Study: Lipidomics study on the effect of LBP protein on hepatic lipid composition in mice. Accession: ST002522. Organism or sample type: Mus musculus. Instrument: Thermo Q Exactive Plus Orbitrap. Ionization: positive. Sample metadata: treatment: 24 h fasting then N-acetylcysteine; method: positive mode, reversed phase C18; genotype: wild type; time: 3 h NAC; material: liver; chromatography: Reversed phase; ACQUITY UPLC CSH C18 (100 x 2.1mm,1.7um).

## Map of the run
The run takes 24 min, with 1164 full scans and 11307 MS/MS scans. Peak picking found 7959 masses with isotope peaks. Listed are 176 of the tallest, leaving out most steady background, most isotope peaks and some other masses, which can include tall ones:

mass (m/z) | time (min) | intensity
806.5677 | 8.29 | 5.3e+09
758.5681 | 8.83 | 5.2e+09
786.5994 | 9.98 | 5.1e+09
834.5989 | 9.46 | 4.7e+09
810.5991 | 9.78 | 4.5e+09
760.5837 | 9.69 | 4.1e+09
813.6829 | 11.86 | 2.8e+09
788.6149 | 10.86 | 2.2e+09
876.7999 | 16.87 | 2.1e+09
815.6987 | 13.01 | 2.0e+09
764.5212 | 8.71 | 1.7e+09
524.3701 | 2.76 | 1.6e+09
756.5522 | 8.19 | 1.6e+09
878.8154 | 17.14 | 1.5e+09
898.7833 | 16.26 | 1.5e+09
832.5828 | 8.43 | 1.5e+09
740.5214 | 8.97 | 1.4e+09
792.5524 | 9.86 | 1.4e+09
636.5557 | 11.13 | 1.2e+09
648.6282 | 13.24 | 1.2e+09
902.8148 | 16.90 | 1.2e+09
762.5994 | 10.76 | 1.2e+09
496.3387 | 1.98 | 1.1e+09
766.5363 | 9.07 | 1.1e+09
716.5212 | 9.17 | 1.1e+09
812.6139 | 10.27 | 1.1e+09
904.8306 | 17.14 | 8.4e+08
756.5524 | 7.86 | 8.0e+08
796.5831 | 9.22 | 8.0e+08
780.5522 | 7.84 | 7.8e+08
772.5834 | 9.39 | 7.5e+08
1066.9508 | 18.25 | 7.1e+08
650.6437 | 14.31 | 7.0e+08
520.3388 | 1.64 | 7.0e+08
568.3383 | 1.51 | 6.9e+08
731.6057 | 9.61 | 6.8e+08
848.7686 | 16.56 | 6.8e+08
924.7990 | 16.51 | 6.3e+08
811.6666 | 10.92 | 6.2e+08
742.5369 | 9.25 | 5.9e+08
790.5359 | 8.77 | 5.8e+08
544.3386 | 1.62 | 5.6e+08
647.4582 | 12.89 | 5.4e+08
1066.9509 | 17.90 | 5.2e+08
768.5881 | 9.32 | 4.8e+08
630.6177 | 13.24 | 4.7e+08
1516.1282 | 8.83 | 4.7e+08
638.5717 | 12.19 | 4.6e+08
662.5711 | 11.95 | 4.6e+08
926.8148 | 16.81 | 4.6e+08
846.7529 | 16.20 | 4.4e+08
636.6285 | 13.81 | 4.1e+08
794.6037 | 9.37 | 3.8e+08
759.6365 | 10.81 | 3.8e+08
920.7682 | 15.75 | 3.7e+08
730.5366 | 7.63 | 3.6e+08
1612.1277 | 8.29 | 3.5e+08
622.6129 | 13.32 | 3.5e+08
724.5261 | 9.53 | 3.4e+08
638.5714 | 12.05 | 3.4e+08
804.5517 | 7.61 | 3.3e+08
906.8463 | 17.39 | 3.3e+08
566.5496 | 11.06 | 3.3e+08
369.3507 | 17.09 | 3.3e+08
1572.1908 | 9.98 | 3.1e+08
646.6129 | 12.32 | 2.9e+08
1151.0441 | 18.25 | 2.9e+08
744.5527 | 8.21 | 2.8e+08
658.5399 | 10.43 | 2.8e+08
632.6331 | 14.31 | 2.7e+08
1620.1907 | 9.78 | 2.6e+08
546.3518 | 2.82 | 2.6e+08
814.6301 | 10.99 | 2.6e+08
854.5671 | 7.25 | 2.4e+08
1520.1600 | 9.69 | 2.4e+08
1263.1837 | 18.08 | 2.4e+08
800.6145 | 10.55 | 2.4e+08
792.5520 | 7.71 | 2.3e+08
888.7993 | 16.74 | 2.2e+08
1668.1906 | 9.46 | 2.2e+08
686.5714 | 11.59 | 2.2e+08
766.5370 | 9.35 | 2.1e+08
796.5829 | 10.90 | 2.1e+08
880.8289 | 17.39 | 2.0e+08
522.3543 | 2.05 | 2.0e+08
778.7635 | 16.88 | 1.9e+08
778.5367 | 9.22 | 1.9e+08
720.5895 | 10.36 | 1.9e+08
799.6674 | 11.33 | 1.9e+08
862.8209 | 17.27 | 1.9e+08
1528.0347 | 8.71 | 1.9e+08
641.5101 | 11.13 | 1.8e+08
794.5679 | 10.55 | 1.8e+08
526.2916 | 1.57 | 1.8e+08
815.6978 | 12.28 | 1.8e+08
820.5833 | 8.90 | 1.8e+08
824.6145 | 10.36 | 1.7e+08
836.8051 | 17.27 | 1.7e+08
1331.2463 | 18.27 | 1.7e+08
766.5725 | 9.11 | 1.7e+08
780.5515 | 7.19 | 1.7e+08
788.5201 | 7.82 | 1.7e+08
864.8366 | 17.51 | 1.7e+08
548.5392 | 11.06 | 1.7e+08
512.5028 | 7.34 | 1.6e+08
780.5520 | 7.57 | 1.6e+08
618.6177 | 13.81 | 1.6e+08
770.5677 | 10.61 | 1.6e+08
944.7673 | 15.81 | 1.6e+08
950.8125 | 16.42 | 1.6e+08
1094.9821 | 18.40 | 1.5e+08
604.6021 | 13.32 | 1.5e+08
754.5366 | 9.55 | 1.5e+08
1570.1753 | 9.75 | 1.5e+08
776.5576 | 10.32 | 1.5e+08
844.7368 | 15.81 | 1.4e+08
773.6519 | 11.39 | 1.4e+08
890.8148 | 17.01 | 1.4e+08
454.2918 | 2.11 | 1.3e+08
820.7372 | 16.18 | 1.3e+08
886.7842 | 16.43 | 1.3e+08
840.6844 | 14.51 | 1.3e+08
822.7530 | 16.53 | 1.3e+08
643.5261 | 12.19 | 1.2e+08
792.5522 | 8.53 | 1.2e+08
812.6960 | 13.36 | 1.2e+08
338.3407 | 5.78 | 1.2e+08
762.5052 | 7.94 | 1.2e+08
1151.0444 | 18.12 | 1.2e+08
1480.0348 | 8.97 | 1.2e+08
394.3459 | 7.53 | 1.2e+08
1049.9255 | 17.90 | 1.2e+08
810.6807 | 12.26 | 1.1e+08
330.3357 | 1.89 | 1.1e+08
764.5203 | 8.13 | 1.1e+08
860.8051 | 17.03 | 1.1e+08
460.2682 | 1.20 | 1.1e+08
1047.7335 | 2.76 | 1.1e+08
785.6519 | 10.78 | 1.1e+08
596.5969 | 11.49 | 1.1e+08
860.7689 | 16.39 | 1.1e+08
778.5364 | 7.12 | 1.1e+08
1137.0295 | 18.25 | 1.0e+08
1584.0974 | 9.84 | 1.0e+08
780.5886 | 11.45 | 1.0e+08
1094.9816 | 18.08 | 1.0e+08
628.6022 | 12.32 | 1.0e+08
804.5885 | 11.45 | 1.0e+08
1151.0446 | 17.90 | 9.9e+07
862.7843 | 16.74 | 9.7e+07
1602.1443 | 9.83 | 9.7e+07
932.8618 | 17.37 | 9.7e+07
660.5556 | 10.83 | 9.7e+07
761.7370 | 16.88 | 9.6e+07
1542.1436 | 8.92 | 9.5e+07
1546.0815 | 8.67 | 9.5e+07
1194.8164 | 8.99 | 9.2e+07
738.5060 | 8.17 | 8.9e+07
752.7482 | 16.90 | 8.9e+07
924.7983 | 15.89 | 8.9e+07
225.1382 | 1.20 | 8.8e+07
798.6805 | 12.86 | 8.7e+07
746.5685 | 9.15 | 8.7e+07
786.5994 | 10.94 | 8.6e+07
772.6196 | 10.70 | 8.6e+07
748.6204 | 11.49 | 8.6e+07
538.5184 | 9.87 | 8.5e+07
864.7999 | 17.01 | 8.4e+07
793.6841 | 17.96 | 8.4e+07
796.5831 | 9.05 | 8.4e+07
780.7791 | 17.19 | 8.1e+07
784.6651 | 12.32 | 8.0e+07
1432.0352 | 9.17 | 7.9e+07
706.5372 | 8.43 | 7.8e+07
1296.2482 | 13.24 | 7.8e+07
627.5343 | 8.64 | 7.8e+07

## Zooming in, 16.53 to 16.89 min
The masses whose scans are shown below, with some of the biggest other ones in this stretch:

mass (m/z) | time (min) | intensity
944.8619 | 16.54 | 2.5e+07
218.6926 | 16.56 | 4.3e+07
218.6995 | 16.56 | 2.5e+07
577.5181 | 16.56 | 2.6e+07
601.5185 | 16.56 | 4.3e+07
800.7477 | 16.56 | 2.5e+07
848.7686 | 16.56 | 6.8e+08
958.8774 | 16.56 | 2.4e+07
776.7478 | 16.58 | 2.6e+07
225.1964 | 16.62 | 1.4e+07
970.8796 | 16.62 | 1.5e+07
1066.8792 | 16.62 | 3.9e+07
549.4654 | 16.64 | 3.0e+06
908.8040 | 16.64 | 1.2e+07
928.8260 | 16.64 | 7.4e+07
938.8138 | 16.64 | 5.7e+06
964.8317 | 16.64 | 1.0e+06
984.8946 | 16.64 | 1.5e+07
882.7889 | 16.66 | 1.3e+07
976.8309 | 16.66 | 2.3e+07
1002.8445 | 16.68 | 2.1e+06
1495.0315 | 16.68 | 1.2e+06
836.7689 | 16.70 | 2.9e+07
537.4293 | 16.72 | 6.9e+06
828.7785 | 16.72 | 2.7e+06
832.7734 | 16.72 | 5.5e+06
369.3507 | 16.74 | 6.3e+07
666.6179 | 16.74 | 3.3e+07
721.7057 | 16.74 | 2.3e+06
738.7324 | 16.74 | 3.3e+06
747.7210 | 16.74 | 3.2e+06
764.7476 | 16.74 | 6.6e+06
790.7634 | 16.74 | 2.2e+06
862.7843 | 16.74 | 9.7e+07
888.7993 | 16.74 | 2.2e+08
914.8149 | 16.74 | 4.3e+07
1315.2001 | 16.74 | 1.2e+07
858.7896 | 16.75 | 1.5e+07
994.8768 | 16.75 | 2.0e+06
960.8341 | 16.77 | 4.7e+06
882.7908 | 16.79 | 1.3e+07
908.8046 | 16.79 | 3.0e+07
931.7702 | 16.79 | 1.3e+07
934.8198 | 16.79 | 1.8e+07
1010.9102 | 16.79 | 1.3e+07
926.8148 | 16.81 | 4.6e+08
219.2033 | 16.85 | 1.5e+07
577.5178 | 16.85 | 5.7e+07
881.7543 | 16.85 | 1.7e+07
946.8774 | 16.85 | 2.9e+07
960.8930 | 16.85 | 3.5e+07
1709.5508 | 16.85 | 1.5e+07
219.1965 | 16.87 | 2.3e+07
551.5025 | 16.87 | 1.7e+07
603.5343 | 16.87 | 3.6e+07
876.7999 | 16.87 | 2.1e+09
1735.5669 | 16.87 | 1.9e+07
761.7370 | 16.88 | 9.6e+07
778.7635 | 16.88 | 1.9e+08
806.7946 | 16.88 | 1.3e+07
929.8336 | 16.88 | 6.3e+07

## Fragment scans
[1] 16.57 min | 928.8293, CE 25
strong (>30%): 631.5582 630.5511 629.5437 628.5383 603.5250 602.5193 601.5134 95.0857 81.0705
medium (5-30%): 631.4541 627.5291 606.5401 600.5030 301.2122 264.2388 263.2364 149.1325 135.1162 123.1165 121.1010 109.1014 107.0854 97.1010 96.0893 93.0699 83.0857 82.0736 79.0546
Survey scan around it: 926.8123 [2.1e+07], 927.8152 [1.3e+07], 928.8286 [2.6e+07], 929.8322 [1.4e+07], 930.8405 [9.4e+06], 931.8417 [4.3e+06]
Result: Composition C59H110NO6+; not identified further.

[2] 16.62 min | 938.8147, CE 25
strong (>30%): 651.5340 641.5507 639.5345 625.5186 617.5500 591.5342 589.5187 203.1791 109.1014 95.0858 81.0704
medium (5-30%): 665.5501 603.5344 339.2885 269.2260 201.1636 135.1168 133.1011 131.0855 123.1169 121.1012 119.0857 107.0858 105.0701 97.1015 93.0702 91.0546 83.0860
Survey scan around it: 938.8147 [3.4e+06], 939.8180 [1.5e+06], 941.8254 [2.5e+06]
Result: Level 3: TG 57:6 | C60H104O6 | [M+NH4]+.
Peaks: m/z 81.0704 C6H9+; m/z 83.0860 C6H11+; m/z 91.0546 C7H7+; m/z 93.0702 C7H9+; m/z 95.0858 C7H11+; m/z 97.1015 C7H13+; m/z 105.0701 C8H9+; m/z 107.0858 C8H11+; m/z 109.1014 C8H13+; m/z 119.0857 C9H11+; m/z 121.1012 C9H13+; m/z 123.1169 C9H15+; m/z 131.0855 C10H11+; m/z 133.1011 C10H13+; m/z 135.1168 C10H15+; m/z 201.1636 C15H21+; m/z 203.1791 C15H23+; m/z 269.2260 C20H29+; m/z 339.2885 C21H39O3+; m/z 589.5187 C38H69O4+; m/z 591.5342 C38H71O4+; m/z 603.5344 C39H71O4+; m/z 617.5500 C40H73O4+; m/z 625.5186 C41H69O4+; m/z 639.5345 C42H71O4+; m/z 641.5507 C42H73O4+; m/z 651.5340 C43H71O4+; m/z 665.5501 C44H73O4+

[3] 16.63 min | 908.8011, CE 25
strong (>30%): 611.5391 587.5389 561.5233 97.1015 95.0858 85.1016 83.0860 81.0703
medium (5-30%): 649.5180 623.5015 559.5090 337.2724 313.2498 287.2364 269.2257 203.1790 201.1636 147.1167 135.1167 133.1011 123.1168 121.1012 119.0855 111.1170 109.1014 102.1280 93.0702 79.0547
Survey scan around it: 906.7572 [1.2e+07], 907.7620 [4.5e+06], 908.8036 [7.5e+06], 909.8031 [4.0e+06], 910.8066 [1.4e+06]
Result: Composition C59H106NO5+; not identified further. Estimated probability 0.94. Likely class: Glycerolipids.
Peaks: m/z 79.0547 C6H7+; m/z 81.0703 C6H9+; m/z 83.0860 C6H11+; m/z 85.1016 C6H13+; m/z 93.0702 C7H9+; m/z 95.0858 C7H11+; m/z 97.1015 C7H13+; m/z 109.1014 C8H13+; m/z 111.1170 C8H15+; m/z 119.0855 C9H11+; m/z 121.1012 C9H13+; m/z 123.1168 C9H15+; m/z 133.1011 C10H13+; m/z 135.1167 C10H15+; m/z 147.1167 C11H15+; m/z 201.1636 C15H21+; m/z 203.1790 C15H23+; m/z 269.2257 C20H29+; m/z 287.2364 C20H31O+; m/z 559.5090 C37H67O3+; m/z 561.5233 C37H69O3+; m/z 587.5389 C39H71O3+; m/z 611.5391 C41H71O3+

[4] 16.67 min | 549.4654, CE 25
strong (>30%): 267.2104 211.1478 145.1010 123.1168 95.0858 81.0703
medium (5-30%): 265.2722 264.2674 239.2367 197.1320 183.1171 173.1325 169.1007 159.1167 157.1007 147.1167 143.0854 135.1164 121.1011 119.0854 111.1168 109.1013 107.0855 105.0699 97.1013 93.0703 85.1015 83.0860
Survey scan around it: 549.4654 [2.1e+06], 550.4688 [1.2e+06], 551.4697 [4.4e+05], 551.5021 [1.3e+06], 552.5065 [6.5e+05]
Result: Tentative composition C38H61O2+. Estimated probability 0.86.
Peaks: m/z 81.0703 C6H9+; m/z 83.0860 C6H11+; m/z 85.1015 C6H13+; m/z 93.0703 C7H9+; m/z 95.0858 C7H11+; m/z 97.1013 C7H13+; m/z 105.0699 C8H9+; m/z 107.0855 C8H11+; m/z 109.1013 C8H13+; m/z 111.1168 C8H15+; m/z 119.0854 C9H11+; m/z 121.1011 C9H13+; m/z 123.1168 C9H15+; m/z 135.1164 C10H15+; m/z 143.0854 C11H11+; m/z 145.1010 C11H13+; m/z 147.1167 C11H15+; m/z 157.1007 C12H13+; m/z 159.1167 C12H15+; m/z 169.1007 C13H13+; m/z 173.1325 C13H17+; m/z 183.1171 C14H15+; m/z 197.1320 C15H17+; m/z 211.1478 C16H19+; m/z 239.2367 C16H31O+; m/z 267.2104 C20H27+

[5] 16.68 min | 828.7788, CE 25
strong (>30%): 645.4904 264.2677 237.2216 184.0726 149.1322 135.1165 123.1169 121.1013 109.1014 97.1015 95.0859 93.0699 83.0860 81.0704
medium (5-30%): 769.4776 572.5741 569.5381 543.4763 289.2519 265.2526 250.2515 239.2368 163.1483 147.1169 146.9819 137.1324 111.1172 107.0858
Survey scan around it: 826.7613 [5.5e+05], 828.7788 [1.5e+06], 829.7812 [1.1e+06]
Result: Small ions: 163.1483 C12H19+, 149.1322 C11H17+, 147.1169 C11H15+, 137.1324 C10H17+, 135.1165 C10H15+, 123.1169 C9H15+, 121.1013 C9H13+, 111.1172 C8H15+, 109.1014 C8H13+, 107.0858 C8H11+, 97.1015 C7H13+, 95.0859 C7H11+, 93.0699 C7H9+, 83.0860 C6H11+, 81.0704 C6H9+.

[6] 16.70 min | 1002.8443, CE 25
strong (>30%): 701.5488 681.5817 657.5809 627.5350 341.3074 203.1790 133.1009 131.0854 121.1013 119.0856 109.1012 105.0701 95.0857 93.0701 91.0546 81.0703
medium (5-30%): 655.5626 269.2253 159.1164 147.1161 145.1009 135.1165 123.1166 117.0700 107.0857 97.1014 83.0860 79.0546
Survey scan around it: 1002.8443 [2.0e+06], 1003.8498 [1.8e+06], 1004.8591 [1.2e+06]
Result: C65H112NO6+; most likely C65H108O6 as [M+NH4]+. No structure assigned. Estimated probability 0.99. Likely class: Glycerolipids.
Peaks: m/z 79.0546 C6H7+; m/z 81.0703 C6H9+; m/z 83.0860 C6H11+; m/z 91.0546 C7H7+; m/z 93.0701 C7H9+; m/z 95.0857 C7H11+; m/z 97.1014 C7H13+; m/z 105.0701 C8H9+; m/z 107.0857 C8H11+; m/z 109.1012 C8H13+; m/z 117.0700 C9H9+; m/z 119.0856 C9H11+; m/z 121.1013 C9H13+; m/z 123.1166 C9H15+; m/z 131.0854 C10H11+; m/z 133.1009 C10H13+; m/z 135.1165 C10H15+; m/z 145.1009 C11H13+; m/z 159.1164 C12H15+; m/z 203.1790 C15H23+; m/z 341.3074 C21H41O3+; m/z 627.5350 C41H71O4+; m/z 657.5809 C43H77O4+; m/z 681.5817 C45H77O4+; m/z 701.5488 C47H73O4+

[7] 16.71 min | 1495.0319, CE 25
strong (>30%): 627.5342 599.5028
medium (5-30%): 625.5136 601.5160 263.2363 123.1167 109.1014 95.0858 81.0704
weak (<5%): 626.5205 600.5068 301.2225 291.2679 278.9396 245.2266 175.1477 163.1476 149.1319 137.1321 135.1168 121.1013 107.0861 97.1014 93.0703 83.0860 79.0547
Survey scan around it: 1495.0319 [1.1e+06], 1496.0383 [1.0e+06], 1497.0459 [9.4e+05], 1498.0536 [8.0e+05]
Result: Tentative composition C83H150NO17P2+. Much of the strong signal is not assigned to this ion.

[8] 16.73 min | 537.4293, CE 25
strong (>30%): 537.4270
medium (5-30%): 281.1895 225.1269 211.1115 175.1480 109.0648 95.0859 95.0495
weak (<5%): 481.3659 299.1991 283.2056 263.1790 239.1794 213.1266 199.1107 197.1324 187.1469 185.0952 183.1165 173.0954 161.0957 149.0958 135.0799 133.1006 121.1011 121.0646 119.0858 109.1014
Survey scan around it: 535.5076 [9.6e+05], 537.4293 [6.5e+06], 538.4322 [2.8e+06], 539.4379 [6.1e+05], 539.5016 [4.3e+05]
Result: Candidate ion formulas, none certain: C36H57O3+ 0.85. Under C36H57O3+: peaks explained: 283.2056 C20H27O+, 281.1895 C20H25O+, 263.1790 C20H23+, 239.1794 C18H23+, 225.1269 C16H17O+, 211.1115 C15H15O+, 197.1324 C15H17+, 183.1165 C14H15+, 175.1480 C13H19+, 173.0954 C12H13O+, 161.0957 C11H13O+, 149.0958 C10H13O+, 135.0799 C9H11O+, 133.1006 C10H13+, 121.1011 C9H13+, 121.0646 C8H9O+, 119.0858 C9H11+, 109.1014 C8H13+, 109.0648 C7H9O+, 95.0859 C7H11+, 95.0495 C6H7O+.

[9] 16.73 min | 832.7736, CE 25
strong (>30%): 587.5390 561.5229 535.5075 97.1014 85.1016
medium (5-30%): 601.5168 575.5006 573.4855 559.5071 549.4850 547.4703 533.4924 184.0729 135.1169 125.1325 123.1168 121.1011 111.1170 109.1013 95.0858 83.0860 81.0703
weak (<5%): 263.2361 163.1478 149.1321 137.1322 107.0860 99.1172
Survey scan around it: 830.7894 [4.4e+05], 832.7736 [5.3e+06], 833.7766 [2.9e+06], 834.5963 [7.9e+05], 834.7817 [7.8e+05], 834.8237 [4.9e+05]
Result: C53H102NO5+; most likely C53H98O5 as [M+NH4]+. No structure assigned. Estimated probability 0.94.
Peaks: m/z 81.0703 C6H9+; m/z 83.0860 C6H11+; m/z 85.1016 C6H13+; m/z 95.0858 C7H11+; m/z 97.1014 C7H13+; m/z 99.1172 C7H15+; m/z 109.1013 C8H13+; m/z 111.1170 C8H15+; m/z 121.1011 C9H13+; m/z 123.1168 C9H15+; m/z 125.1325 C9H17+; m/z 135.1169 C10H15+; m/z 137.1322 C10H17+; m/z 533.4924 C35H65O3+; m/z 535.5075 C35H67O3+; m/z 559.5071 C37H67O3+; m/z 561.5229 C37H69O3+; m/z 587.5390 C39H71O3+

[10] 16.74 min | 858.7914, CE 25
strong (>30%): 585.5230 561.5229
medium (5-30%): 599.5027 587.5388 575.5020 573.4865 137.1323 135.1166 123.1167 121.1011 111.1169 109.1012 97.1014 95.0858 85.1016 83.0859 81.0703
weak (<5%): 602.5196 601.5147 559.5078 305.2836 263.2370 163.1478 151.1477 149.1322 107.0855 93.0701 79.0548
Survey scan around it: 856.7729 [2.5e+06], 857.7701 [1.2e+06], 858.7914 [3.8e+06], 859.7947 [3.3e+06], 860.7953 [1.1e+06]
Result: Tentative composition C55H104NO5+. Estimated probability 0.69.
Peaks: m/z 81.0703 C6H9+; m/z 83.0859 C6H11+; m/z 85.1016 C6H13+; m/z 95.0858 C7H11+; m/z 97.1014 C7H13+; m/z 109.1012 C8H13+; m/z 111.1169 C8H15+; m/z 121.1011 C9H13+; m/z 123.1167 C9H15+; m/z 135.1166 C10H15+; m/z 137.1323 C10H17+; m/z 149.1322 C11H17+; m/z 305.2836 C21H37O+; m/z 559.5078 C37H67O3+; m/z 561.5229 C37H69O3+; m/z 573.4865 C37H65O4+; m/z 575.5020 C37H67O4+; m/z 585.5230 C39H69O3+; m/z 587.5388 C39H71O3+

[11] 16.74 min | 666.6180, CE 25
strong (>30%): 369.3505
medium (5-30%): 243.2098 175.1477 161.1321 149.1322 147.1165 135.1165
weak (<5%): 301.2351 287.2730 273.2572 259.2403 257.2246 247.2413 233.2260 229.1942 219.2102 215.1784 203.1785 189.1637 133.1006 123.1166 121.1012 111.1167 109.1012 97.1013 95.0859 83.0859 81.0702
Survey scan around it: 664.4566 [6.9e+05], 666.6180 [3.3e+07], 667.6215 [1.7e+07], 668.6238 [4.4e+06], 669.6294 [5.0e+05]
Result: CE 18:2, C45H76O2, [M+NH4]+; cholesteryl ester by its class-specific fragments.
Peaks: m/z 95.0859 C7H11+; m/z 109.1012 C8H13+; m/z 135.1165 C10H15+; m/z 147.1165 C11H15+; m/z 149.1322 C11H17+; m/z 161.1321 C12H17+; m/z 175.1477 C13H19+; m/z 369.3505 C27H45+

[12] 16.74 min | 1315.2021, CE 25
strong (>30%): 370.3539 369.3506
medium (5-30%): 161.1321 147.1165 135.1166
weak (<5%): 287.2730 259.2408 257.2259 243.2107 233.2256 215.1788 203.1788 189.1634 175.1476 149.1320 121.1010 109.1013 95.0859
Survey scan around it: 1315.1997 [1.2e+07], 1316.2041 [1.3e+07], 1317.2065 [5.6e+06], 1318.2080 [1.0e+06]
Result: Elutes with scan 11, and the two masses fit one molecule, C45H76O2, as [M+NH4]+ there and [2M+NH4]+ here. Lipid CE 18:2 (C45H76O2, [2M+NH4]+); chains and positions are not fixed. Another ion of the same compound would help confirm this. Estimated probability 0.91.
Peaks: m/z 135.1166 C10H15+; m/z 147.1165 C11H15+; m/z 161.1321 C12H17+; m/z 243.2107 C18H27+; m/z 369.3506 C27H45+

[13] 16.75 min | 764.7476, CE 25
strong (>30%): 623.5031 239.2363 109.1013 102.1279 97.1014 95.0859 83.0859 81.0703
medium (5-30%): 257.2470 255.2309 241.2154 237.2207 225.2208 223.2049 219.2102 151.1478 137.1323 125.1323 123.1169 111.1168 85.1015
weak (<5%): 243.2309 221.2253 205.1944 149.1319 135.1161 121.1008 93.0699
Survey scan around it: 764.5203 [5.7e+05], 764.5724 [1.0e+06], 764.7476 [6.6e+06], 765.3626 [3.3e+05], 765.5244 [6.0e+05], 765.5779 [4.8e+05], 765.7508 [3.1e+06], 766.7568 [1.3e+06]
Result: Small ions: 151.1478 C11H19+, 137.1323 C10H17+, 125.1323 C9H17+, 123.1169 C9H15+, 111.1168 C8H15+, 109.1013 C8H13+, 102.1279 C6H16N+, 97.1014 C7H13+, 95.0859 C7H11+, 85.1015 C6H13+, 83.0859 C6H11+, 81.0703 C6H9+.

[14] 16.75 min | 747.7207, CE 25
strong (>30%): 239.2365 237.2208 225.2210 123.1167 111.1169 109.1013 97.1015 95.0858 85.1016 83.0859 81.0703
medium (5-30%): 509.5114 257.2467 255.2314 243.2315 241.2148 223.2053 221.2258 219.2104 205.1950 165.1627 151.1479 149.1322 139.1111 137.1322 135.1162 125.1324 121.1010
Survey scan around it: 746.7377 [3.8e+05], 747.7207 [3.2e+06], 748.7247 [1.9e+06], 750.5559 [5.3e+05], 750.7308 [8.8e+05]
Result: Tentative composition C49H95O4+. Estimated probability 0.60.
Peaks: m/z 81.0703 C6H9+; m/z 83.0859 C6H11+; m/z 85.1016 C6H13+; m/z 95.0858 C7H11+; m/z 97.1015 C7H13+; m/z 109.1013 C8H13+; m/z 111.1169 C8H15+; m/z 121.1010 C9H13+; m/z 123.1167 C9H15+; m/z 125.1324 C9H17+; m/z 135.1162 C10H15+; m/z 137.1322 C10H17+; m/z 139.1111 C9H15O+; m/z 149.1322 C11H17+; m/z 151.1479 C11H19+; m/z 205.1950 C15H25+; m/z 219.2104 C16H27+; m/z 221.2258 C16H29+; m/z 223.2053 C15H27O+; m/z 225.2210 C15H29O+; m/z 237.2208 C16H29O+; m/z 239.2365 C16H31O+; m/z 243.2315 C15H31O2+; m/z 255.2314 C16H31O2+

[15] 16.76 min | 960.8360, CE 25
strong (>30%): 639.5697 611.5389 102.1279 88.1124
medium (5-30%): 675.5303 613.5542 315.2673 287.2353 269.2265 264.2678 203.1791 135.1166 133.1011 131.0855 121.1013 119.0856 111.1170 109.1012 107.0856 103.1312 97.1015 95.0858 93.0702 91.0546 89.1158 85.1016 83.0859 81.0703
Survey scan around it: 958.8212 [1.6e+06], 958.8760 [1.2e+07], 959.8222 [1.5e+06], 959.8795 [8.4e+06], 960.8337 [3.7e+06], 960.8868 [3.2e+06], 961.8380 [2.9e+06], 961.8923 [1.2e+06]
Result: Composition C63H110NO5+; not identified further. Another ion of the same compound would help confirm this. Estimated probability 0.97.
Peaks: m/z 81.0703 C6H9+; m/z 83.0859 C6H11+; m/z 85.1016 C6H13+; m/z 88.1124 C5H14N+; m/z 91.0546 C7H7+; m/z 93.0702 C7H9+; m/z 95.0858 C7H11+; m/z 97.1015 C7H13+; m/z 102.1279 C6H16N+; m/z 107.0856 C8H11+; m/z 109.1012 C8H13+; m/z 111.1170 C8H15+; m/z 119.0856 C9H11+; m/z 121.1013 C9H13+; m/z 131.0855 C10H11+; m/z 133.1011 C10H13+; m/z 135.1166 C10H15+; m/z 203.1791 C15H23+; m/z 264.2678 C18H34N+; m/z 269.2265 C20H29+; m/z 315.2673 C22H35O+; m/z 611.5389 C41H71O3+; m/z 613.5542 C41H73O3+; m/z 639.5697 C43H75O3+

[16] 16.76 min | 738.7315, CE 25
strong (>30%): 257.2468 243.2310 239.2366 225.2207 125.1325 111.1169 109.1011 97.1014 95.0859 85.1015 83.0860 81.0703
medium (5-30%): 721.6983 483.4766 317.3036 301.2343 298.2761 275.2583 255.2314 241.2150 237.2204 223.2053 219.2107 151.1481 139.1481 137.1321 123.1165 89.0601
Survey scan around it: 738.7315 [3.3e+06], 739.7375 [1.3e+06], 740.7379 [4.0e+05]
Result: C47H96NO4+; most likely C47H92O4 as [M+NH4]+. No structure assigned. Estimated probability 0.76.
Peaks: m/z 81.0703 C6H9+; m/z 83.0860 C6H11+; m/z 85.1015 C6H13+; m/z 95.0859 C7H11+; m/z 97.1014 C7H13+; m/z 109.1011 C8H13+; m/z 111.1169 C8H15+; m/z 123.1165 C9H15+; m/z 125.1325 C9H17+; m/z 137.1321 C10H17+; m/z 139.1481 C10H19+; m/z 151.1481 C11H19+; m/z 219.2107 C16H27+; m/z 223.2053 C15H27O+; m/z 225.2207 C15H29O+; m/z 239.2366 C16H31O+; m/z 255.2314 C16H31O2+; m/z 257.2468 C16H33O2+; m/z 275.2583 C16H35O3+; m/z 298.2761 C18H36NO2+; m/z 483.4766 C31H63O3+

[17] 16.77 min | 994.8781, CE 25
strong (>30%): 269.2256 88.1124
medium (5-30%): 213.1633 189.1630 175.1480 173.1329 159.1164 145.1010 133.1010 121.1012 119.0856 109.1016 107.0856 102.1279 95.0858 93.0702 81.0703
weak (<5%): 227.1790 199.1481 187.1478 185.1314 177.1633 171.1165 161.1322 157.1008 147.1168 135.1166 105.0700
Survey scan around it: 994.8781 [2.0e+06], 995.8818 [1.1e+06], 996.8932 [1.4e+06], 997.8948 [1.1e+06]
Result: Tentative composition C62H117NNaO6+. Another ion of the same compound would help confirm this. Estimated probability 0.80.
Peaks: m/z 81.0703 C6H9+; m/z 88.1124 C5H14N+; m/z 93.0702 C7H9+; m/z 95.0858 C7H11+; m/z 102.1279 C6H16N+; m/z 107.0856 C8H11+; m/z 109.1016 C8H13+; m/z 119.0856 C9H11+; m/z 121.1012 C9H13+; m/z 133.1010 C10H13+; m/z 145.1010 C11H13+; m/z 147.1168 C11H15+; m/z 157.1008 C12H13+; m/z 159.1164 C12H15+; m/z 173.1329 C13H17+; m/z 175.1480 C13H19+; m/z 177.1633 C13H21+; m/z 187.1478 C14H19+; m/z 199.1481 C15H19+; m/z 213.1633 C16H21+

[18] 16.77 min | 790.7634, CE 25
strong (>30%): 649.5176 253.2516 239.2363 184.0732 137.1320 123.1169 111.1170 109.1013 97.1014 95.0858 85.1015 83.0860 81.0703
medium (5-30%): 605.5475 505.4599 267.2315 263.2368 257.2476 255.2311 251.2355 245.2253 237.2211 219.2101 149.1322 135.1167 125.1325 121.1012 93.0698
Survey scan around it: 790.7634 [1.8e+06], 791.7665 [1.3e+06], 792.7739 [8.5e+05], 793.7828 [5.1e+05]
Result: Small ions: 149.1322 C11H17+, 137.1320 C10H17+, 135.1167 C10H15+, 125.1325 C9H17+, 123.1169 C9H15+, 121.1012 C9H13+, 111.1170 C8H15+, 109.1013 C8H13+, 97.1014 C7H13+, 95.0858 C7H11+, 93.0698 C7H9+, 85.1015 C6H13+, 83.0860 C6H11+, 81.0703 C6H9+.

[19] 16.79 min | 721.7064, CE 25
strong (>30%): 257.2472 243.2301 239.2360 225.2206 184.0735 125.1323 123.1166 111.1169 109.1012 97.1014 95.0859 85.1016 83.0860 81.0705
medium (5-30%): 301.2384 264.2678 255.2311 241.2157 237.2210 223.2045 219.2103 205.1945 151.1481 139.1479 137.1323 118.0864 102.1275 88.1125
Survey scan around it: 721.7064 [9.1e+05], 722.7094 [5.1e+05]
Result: Appears at about the same time as scan 16, and together they fit one molecule, C47H92O4, as [M+NH4]+ there and [M+H]+ here. Without that clue: Small ions: 151.1481 C11H19+, 139.1479 C10H19+, 137.1323 C10H17+, 125.1323 C9H17+, 123.1166 C9H15+, 118.0864 C5H12NO2+, 111.1169 C8H15+, 109.1012 C8H13+, 102.1275 C6H16N+, 97.1014 C7H13+, 95.0859 C7H11+, 88.1125 C5H14N+, 85.1016 C6H13+, 83.0860 C6H11+, 81.0705 C6H9+.

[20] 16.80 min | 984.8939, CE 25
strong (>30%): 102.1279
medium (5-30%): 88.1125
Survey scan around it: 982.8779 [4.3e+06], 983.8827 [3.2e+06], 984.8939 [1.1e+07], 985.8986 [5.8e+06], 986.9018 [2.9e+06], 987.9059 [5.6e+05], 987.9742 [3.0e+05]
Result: Tentative composition C63H118NO6+. Estimated probability 0.86.

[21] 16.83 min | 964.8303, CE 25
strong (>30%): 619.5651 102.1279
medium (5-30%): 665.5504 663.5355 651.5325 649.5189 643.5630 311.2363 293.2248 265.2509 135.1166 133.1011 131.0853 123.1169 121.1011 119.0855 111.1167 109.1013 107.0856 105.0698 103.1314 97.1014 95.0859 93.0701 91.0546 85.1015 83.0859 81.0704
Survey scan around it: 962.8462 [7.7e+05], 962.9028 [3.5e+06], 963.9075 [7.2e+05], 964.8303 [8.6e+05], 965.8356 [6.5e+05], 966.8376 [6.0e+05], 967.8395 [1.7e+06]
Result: Composition C62H110NO6+; not identified further. Estimated probability 1.00. Likely class: Glycerolipids.
Peaks: m/z 81.0704 C6H9+; m/z 83.0859 C6H11+; m/z 85.1015 C6H13+; m/z 91.0546 C7H7+; m/z 93.0701 C7H9+; m/z 95.0859 C7H11+; m/z 97.1014 C7H13+; m/z 105.0698 C8H9+; m/z 107.0856 C8H11+; m/z 109.1013 C8H13+; m/z 111.1167 C8H15+; m/z 119.0855 C9H11+; m/z 121.1011 C9H13+; m/z 123.1169 C9H15+; m/z 131.0853 C10H11+; m/z 133.1011 C10H13+; m/z 135.1166 C10H15+; m/z 311.2363 C22H31O+; m/z 619.5651 C40H75O4+; m/z 649.5189 C43H69O4+; m/z 663.5355 C44H71O4+; m/z 665.5504 C44H73O4+

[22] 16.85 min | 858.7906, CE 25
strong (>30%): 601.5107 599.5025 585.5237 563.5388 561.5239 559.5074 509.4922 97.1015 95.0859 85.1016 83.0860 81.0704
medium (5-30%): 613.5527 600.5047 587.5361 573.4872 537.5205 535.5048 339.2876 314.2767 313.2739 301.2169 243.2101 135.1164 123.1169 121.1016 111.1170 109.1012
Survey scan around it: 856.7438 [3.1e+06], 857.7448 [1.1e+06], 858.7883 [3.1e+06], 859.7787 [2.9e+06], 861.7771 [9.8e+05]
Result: Tentative composition C55H104NO5+.
Peaks: m/z 81.0704 C6H9+; m/z 83.0860 C6H11+; m/z 85.1016 C6H13+; m/z 95.0859 C7H11+; m/z 97.1015 C7H13+; m/z 109.1012 C8H13+; m/z 111.1170 C8H15+; m/z 121.1016 C9H13+; m/z 123.1169 C9H15+; m/z 135.1164 C10H15+; m/z 243.2101 C18H27+; m/z 301.2169 C20H29O2+; m/z 313.2739 C19H37O3+; m/z 509.4922 C33H65O3+; m/z 559.5074 C37H67O3+; m/z 561.5239 C37H69O3+; m/z 563.5388 C37H71O3+; m/z 573.4872 C37H65O4+; m/z 585.5237 C39H69O3+

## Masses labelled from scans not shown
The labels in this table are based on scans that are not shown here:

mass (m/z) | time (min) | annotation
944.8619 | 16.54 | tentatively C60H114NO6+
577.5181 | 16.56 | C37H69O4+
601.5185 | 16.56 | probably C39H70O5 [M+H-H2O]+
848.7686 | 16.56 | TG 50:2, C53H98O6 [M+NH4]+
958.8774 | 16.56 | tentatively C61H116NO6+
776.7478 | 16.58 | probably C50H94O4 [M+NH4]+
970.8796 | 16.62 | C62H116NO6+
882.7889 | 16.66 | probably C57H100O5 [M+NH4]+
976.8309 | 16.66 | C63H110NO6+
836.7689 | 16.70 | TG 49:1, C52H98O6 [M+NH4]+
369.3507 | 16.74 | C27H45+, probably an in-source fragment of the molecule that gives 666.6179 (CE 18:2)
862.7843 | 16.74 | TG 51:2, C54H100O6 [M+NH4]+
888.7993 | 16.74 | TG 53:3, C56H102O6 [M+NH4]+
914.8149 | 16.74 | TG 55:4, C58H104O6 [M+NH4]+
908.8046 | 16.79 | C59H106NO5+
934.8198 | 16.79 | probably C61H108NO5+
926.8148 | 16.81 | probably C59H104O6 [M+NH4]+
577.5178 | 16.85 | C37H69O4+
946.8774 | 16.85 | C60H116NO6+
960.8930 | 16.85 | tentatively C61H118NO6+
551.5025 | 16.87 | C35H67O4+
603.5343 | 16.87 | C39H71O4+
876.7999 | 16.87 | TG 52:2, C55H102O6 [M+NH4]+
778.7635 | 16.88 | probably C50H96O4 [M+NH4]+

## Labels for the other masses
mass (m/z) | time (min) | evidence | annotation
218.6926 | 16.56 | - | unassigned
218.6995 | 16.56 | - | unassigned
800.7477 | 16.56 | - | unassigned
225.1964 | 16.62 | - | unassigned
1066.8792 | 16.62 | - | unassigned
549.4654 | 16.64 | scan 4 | tentatively C38H61O2+
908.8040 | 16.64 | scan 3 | C59H106NO5+
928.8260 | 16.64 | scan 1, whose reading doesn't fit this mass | unassigned
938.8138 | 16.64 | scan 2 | TG 57:6, C60H104O6 [M+NH4]+
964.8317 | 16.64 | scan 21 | C62H110NO6+
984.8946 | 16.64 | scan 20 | tentatively C63H118NO6+
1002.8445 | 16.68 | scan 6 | probably C65H108O6 [M+NH4]+
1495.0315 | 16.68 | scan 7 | tentatively C83H150NO17P2+ (the spectrum may be mixed)
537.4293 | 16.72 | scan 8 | unassigned
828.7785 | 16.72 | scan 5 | unassigned
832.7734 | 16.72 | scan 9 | probably C53H98O5 [M+NH4]+
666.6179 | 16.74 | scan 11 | CE 18:2, C45H76O2 [M+NH4]+
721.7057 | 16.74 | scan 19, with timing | probably [M+H]+ of the molecule that gives 738.7324 (C47H92O4)
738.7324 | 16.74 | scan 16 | probably C47H92O4 [M+NH4]+
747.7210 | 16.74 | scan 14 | tentatively C49H95O4+
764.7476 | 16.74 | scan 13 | unassigned
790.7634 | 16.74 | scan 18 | unassigned
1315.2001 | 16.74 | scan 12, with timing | probably [2M+NH4]+ of the molecule that gives 666.6179 (CE 18:2)
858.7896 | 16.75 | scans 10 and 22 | tentatively C55H104NO5+
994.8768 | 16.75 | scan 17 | tentatively C62H117NNaO6+
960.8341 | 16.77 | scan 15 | probably C63H110NO5+
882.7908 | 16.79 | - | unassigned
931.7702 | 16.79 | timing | probably [M+Na]+ of the molecule that gives 926.8148 (C59H104O6)
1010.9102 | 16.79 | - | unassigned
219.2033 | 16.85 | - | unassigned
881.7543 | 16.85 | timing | probably [M+Na]+ of the molecule that gives 876.7999 (TG 52:2)
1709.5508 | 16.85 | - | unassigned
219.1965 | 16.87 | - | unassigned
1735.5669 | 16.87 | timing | probably [2M+NH4]+ of the molecule that gives 876.7999 (TG 52:2)
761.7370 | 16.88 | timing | probably [M+H]+ of the molecule that gives 778.7635 (C50H96O4)
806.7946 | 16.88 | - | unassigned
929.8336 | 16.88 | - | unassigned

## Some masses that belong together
- At 16.74 min, 3 masses probably come from one molecule, CE 18:2 (C45H76O2): 666.6179 [M+NH4]+, 1315.2001 [2M+NH4]+ and 369.3507 fragment.
- At 16.74 min, 2 masses probably come from one molecule, C47H92O4: 738.7324 [M+NH4]+ and 721.7057 [M+H]+.
- At 16.81 min, 2 masses probably come from one molecule, C59H104O6: 926.8148 [M+NH4]+ and 931.7702 [M+Na]+.
- At 16.87 min, 3 masses probably come from one molecule, TG 52:2 (C55H102O6): 876.7999 [M+NH4]+, 881.7543 [M+Na]+ and 1735.5669 [2M+NH4]+.
- At 16.88 min, 2 masses probably come from one molecule, C50H96O4: 778.7635 [M+NH4]+ and 761.7370 [M+H]+.